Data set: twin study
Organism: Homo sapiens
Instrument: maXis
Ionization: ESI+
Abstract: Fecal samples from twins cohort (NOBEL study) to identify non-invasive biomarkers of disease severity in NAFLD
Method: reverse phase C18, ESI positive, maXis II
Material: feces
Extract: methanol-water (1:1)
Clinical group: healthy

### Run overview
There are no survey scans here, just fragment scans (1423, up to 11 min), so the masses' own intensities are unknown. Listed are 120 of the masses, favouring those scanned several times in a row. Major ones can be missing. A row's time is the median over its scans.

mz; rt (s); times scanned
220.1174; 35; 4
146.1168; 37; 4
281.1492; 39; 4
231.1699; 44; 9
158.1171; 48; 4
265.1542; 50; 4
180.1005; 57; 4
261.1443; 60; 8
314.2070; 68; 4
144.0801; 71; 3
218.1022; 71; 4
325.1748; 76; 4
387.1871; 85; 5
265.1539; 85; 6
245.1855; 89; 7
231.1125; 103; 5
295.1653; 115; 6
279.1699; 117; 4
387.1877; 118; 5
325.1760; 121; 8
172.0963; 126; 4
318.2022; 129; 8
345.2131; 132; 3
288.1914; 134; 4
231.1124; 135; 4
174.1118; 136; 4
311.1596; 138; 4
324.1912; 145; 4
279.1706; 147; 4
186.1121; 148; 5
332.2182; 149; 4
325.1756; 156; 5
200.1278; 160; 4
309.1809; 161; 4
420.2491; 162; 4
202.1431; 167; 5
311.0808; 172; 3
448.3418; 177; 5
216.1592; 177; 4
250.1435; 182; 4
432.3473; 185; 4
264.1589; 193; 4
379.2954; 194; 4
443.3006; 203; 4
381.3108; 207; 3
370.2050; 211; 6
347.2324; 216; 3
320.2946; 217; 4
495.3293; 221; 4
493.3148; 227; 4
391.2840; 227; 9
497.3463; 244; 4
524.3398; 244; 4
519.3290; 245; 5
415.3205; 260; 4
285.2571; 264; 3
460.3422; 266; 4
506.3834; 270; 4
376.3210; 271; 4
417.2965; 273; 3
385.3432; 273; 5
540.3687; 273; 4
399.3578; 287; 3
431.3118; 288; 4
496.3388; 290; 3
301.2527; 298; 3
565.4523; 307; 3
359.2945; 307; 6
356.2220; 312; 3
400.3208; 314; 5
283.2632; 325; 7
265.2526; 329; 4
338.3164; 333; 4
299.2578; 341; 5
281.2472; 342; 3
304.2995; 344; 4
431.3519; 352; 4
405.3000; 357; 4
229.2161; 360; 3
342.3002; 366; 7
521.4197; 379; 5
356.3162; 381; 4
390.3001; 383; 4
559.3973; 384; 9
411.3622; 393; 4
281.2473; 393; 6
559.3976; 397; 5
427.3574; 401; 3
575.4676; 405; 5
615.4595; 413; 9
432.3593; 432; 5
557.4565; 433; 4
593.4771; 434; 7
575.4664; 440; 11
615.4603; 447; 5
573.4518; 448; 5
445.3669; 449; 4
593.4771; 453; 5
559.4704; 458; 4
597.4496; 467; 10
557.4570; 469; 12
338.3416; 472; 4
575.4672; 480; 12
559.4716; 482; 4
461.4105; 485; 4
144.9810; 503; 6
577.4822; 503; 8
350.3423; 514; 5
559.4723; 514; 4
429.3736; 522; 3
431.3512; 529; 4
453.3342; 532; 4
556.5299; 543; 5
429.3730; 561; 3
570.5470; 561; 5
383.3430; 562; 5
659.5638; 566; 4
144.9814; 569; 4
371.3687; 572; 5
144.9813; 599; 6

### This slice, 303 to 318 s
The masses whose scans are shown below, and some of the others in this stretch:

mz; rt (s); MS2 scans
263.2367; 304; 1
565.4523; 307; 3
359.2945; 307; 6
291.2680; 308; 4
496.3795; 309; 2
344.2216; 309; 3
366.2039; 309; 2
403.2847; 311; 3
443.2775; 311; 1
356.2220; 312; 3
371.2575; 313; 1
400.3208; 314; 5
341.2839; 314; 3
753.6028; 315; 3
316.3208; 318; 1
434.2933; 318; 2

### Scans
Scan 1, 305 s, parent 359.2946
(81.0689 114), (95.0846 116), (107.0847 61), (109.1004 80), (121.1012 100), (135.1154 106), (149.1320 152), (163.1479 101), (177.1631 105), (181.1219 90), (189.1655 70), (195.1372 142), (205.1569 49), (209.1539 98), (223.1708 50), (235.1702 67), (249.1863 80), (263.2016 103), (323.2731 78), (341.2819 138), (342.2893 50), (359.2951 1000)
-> Formula candidates: C24H39O2+, score 0.91. Under C24H39O2+: assigned product ions: 341.2819 C24H37O+, 205.1569 C14H21O+, 195.1372 C12H19O2+, 181.1219 C11H17O2+, 177.1631 C13H21+, 163.1479 C12H19+, 149.1320 C11H17+, 135.1154 C10H15+, 121.1012 C9H13+, 109.1004 C8H13+, 107.0847 C8H11+, 95.0846 C7H11+, 81.0689 C6H9+. Losses from the precursor: H2O to 341.2819, 2 H2O to 323.2731.

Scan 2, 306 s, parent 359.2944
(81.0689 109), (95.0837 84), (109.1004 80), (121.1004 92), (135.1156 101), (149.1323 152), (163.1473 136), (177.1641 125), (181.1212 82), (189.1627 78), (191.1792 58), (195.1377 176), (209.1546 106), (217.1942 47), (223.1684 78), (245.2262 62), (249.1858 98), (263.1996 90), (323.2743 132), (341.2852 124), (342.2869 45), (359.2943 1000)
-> Tentatively Lithocholic acid, CC(CCC(=O)O)C1CCC2C3CCC4CC(O)CCC4(C)C3CCC12C (C24H40O3, [M+H-H2O]+).
Structure candidates for C24H40O3 [M+H-H2O]+, most likely first: Lithocholic acid, CC(CCC(=O)O)C1CCC2C3CCC4CC(O)CCC4(C)C3CCC12C: 0.53 | CC(CCC(=O)O)C1CCC2C3CCC4(O)CCCCC4(C)C3CCC12C: 0.04 | CC(CCC(=O)O)C1CCC2C3CCC4CCCC(O)C4(C)C3CCC12C: 0.04 | none of these: 0.39
Annotated peaks: 359.2943 precursor | 263.1996 C17H27O2+ (loss of C7H12) | 223.1684 C14H23O2+ | 217.1942 C16H25+ | 195.1377 C12H19O2+ | 191.1792 C14H23+ | 189.1627 C14H21+ | 181.1212 C11H17O2+ | 163.1473 C12H19+ | 149.1323 C11H17+ | 135.1156 C10H15+ | 121.1004 C9H13+ | 109.1004 C8H13+ | 81.0689 C6H9+

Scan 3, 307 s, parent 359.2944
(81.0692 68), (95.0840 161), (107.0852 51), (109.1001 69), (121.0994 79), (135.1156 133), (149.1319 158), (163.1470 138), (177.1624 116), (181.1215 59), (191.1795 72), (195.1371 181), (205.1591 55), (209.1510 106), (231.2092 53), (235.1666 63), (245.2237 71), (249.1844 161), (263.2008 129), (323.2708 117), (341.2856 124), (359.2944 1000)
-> Tentatively Lithocholic acid, CC(CCC(=O)O)C1CCC2C3CCC4CC(O)CCC4(C)C3CCC12C (C24H40O3, [M+H-H2O]+).
Structure candidates for C24H40O3 [M+H-H2O]+, most likely first: Lithocholic acid, CC(CCC(=O)O)C1CCC2C3CCC4CC(O)CCC4(C)C3CCC12C: 0.52 | CC(CCC(=O)O)C1CCC2C3CCC4(O)CCCCC4(C)C3CCC12C: 0.04 | CC(CCC(=O)O)C1CCC2C3CCC4CCCC(O)C4(C)C3CCC12C: 0.04 | none of these: 0.40
Annotated peaks: 359.2944 precursor | 323.2708 C24H35+ (loss of 2 H2O) | 231.2092 C17H27+ | 195.1371 C12H19O2+ | 181.1215 C11H17O2+ | 177.1624 C13H21+ | 163.1470 C12H19+ | 149.1319 C11H17+ | 135.1156 C10H15+ | 121.0994 C9H13+ | 109.1001 C8H13+ | 107.0852 C8H11+ | 95.0840 C7H11+ | 81.0692 C6H9+

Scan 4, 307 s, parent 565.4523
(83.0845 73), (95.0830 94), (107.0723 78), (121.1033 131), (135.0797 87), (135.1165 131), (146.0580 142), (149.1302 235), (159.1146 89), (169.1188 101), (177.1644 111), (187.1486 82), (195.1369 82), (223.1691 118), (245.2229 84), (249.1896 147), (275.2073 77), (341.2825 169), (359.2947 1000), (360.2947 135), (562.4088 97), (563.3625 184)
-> Fragments with one fitting formula: 135.1165 C10H15+, 135.0797 C9H11O+, 83.0845 C6H11+.

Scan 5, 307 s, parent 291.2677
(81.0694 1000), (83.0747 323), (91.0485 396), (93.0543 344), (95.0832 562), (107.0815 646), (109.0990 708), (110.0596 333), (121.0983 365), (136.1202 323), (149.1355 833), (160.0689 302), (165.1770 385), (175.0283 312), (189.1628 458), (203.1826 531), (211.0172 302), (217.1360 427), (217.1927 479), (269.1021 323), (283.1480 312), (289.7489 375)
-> Fragments with one fitting formula: 81.0694 C6H9+.

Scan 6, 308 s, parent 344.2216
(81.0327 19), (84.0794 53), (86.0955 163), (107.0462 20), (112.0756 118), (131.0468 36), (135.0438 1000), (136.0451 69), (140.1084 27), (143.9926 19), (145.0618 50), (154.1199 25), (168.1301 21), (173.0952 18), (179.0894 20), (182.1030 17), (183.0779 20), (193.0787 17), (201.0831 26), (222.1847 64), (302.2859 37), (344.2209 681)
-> Tentatively Piperolein B, O=C(CCCCCCC=Cc1ccc2c(c1)OCO2)N1CCCCC1 or a related isomer (C21H29NO3, [M+H]+). A better scan would help confirm this.
Structure candidates for C21H29NO3 [M+H]+, most likely first: Piperolein B, O=C(CCCCCCC=Cc1ccc2c(c1)OCO2)N1CCCCC1: 0.40 | O=C(CCCCCCCC=Cc1ccc2c(c1)OCO2)N1CCCC1: 0.03 | none of these: 0.57
Annotated peaks: 344.2209 precursor | 222.1847 C14H24NO+ | 135.0438 C8H7O2+ | 112.0756 C6H10NO+ | 86.0955 C5H12N+ | 84.0794 C5H10N+

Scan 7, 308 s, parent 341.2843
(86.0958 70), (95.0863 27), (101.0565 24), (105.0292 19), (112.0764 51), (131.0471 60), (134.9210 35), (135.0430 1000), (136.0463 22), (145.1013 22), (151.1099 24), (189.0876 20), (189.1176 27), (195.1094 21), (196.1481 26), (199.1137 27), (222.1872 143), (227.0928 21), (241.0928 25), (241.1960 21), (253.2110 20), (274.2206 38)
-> Best ion formula, uncertain: C24H37O+. A better scan would help confirm this. Some main peaks are unassigned, so the spectrum may be mixed.

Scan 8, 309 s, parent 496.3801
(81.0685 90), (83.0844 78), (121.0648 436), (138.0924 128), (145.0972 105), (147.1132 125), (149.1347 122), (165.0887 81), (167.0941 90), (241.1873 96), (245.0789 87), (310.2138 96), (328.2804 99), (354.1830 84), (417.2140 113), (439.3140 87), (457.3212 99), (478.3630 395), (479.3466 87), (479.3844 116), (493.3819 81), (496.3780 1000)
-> Best ion formula, uncertain: C32H50NO3+. A better scan would help confirm this.

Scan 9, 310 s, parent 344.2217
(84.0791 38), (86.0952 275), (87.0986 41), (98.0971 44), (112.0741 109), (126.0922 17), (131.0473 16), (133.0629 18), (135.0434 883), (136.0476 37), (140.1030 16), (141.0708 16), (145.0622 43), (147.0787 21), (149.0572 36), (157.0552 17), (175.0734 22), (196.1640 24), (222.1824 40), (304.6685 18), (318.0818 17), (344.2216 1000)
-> Tentatively Piperolein B, O=C(CCCCCCC=Cc1ccc2c(c1)OCO2)N1CCCCC1 or a related isomer (C21H29NO3, [M+H]+). A better scan would help confirm this.
Structure candidates for C21H29NO3 [M+H]+, most likely first: Piperolein B, O=C(CCCCCCC=Cc1ccc2c(c1)OCO2)N1CCCCC1: 0.39 | O=C(CCCCCCCC=Cc1ccc2c(c1)OCO2)N1CCCC1: 0.04 | none of these: 0.57
Annotated peaks: 344.2216 precursor | 135.0434 C8H7O2+ | 112.0741 C6H10NO+ | 86.0952 C5H12N+

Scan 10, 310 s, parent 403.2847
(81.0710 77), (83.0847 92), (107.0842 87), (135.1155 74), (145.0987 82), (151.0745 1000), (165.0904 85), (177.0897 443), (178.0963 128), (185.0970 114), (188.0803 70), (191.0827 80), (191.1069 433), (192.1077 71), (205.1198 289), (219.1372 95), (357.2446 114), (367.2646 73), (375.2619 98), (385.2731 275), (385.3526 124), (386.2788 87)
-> Best ion formula, uncertain: C25H39O4+. A better scan would help confirm this.

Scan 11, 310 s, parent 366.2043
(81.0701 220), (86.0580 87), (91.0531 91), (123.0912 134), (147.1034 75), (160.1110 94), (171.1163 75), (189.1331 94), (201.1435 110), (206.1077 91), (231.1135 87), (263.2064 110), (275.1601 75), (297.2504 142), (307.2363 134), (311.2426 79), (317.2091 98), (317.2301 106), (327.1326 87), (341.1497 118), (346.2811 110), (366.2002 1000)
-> Elutes with scan 6, and the two masses fit one molecule, C21H29NO3, as [M+H]+ there and [M+Na]+ here. That would make the ion C21H29NNaO3+.

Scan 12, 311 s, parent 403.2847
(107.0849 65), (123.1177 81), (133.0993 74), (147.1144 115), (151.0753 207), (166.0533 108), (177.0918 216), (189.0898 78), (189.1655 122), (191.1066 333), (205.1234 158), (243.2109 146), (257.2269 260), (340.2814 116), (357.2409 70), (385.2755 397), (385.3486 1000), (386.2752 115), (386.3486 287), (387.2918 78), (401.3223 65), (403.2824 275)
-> Best ion formula, uncertain: C25H39O4+. A better scan would help confirm this.

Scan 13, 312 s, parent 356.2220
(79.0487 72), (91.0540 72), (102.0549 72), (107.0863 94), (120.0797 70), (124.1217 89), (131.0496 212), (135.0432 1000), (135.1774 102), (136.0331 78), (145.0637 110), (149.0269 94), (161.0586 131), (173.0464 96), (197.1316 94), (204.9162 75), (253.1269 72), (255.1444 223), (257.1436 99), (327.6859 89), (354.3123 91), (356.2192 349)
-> Composition C22H30NO3+; not identified further.
Annotated peaks: 356.2192 precursor | 197.1316 C15H17+ | 161.0586 C10H9O2+ | 145.0637 C10H9O+ | 135.0432 C8H7O2+ | 120.0797 C8H10N+ | 102.0549 C4H8NO2+ | 91.0540 C7H7+

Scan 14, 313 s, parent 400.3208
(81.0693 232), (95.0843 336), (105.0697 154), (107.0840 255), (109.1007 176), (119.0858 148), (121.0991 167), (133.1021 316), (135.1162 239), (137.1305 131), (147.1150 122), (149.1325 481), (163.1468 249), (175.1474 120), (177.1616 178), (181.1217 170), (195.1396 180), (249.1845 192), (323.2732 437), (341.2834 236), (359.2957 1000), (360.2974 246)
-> Composition C26H42NO2+; not identified further. A better scan would help confirm this.

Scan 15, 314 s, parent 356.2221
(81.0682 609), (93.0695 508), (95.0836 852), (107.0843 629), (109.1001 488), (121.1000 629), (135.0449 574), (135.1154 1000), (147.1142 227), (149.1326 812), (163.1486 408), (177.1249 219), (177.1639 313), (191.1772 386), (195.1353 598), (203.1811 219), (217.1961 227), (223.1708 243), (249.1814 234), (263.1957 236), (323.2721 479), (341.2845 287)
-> Composition C22H30NO3+; not identified further. A better scan would help confirm this.

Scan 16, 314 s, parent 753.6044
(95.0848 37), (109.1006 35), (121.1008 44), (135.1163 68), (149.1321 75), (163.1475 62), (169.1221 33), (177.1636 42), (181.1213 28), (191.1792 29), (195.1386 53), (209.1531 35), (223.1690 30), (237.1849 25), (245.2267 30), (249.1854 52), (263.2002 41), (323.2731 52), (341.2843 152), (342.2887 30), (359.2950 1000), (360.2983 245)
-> Composition C48H81O6+; not identified further.

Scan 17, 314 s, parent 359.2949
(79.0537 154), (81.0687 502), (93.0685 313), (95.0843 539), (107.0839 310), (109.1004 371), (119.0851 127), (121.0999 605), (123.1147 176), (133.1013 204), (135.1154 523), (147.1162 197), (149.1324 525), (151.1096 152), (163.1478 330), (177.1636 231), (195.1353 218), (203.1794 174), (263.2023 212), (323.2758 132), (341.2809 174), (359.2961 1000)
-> Fragments with one fitting formula: 147.1162 C11H15+, 121.0999 C9H13+, 119.0851 C9H11+, 109.1004 C8H13+, 79.0537 C6H7+.

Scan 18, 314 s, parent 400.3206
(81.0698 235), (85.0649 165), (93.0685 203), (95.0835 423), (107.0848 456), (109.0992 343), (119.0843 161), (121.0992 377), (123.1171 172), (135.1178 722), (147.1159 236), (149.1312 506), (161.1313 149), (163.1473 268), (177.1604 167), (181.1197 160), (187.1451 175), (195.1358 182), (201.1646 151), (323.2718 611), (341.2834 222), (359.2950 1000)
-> Composition C26H42NO2+; not identified further.

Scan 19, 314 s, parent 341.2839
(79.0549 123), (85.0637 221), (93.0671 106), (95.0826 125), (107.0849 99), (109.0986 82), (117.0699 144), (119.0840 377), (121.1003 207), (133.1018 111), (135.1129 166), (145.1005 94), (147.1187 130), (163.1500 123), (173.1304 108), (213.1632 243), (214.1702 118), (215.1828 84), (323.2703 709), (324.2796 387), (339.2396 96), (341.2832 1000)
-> Composition C24H37O+; not identified further.
Annotated peaks: 341.2832 precursor | 324.2796 C24H36+• | 323.2703 C24H35+ (loss of H2O) | 214.1702 C16H22+• | 213.1632 C16H21+ | 145.1005 C11H13+ | 121.1003 C9H13+ | 119.0840 C9H11+ | 117.0699 C9H9+ | 107.0849 C8H11+ | 85.0637 C5H9O+

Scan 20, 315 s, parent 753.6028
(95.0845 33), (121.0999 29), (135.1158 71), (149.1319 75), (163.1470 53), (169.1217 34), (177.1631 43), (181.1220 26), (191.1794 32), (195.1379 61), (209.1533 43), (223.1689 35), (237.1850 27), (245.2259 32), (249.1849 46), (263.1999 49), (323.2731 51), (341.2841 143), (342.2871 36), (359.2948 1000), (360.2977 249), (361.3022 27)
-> Composition C48H81O6+; not identified further. A better scan would help confirm this.

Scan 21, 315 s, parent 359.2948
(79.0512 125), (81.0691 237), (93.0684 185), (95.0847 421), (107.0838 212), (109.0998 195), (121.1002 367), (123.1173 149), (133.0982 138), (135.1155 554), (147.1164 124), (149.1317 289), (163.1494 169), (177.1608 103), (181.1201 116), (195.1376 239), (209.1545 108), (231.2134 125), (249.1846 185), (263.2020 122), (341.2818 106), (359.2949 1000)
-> Formula candidates: C24H39O2+, score 0.77. Under C24H39O2+: fragment formulas: 341.2818 C24H37O+, 195.1376 C12H19O2+, 149.1317 C11H17+, 147.1164 C11H15+, 135.1155 C10H15+, 121.1002 C9H13+, 109.0998 C8H13+, 95.0847 C7H11+, 93.0684 C7H9+, 81.0691 C6H9+. Losses from the precursor: H2O to 341.2818.

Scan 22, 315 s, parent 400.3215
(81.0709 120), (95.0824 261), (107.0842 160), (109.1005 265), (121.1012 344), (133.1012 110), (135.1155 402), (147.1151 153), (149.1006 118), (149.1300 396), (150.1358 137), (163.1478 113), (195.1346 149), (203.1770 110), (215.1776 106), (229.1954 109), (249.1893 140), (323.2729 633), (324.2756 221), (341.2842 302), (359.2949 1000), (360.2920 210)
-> Composition C26H42NO2+; not identified further. A better scan would help confirm this.

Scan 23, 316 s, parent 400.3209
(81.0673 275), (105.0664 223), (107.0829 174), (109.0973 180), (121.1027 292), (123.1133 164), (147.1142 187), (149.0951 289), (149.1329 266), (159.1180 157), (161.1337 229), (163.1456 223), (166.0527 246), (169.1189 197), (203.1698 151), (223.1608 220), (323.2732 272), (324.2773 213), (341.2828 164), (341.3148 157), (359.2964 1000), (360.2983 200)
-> Composition C26H42NO2+; not identified further. A better scan would help confirm this. Some main peaks are unassigned, so the spectrum may be mixed.

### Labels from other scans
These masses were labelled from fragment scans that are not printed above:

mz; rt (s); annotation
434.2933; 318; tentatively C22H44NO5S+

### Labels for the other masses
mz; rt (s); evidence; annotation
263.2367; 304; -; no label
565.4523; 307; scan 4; no label
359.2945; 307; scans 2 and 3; tentatively Lithocholic acid, C24H40O3 [M+H-H2O]+
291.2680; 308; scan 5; no label
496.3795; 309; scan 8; tentatively C32H50NO3+
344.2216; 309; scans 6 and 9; tentatively Piperolein B or an isomer, C21H29NO3 [M+H]+
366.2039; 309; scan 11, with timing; probably [M+Na]+ of the molecule that gives 344.2216 (tentatively Piperolein B or an isomer)
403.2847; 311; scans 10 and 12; tentatively C25H39O4+
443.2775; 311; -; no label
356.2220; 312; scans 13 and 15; C22H30NO3+
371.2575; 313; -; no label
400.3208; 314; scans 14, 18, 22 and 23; probably C26H42NO2+
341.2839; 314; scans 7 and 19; tentatively C24H37O+ (the spectrum may be mixed)
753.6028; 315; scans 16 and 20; probably C48H81O6+
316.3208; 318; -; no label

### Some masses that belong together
- At 309 s, 2 masses probably come from one molecule, tentatively Piperolein B or an isomer (C21H29NO3): 344.2216 [M+H]+ and 366.2039 [M+Na]+.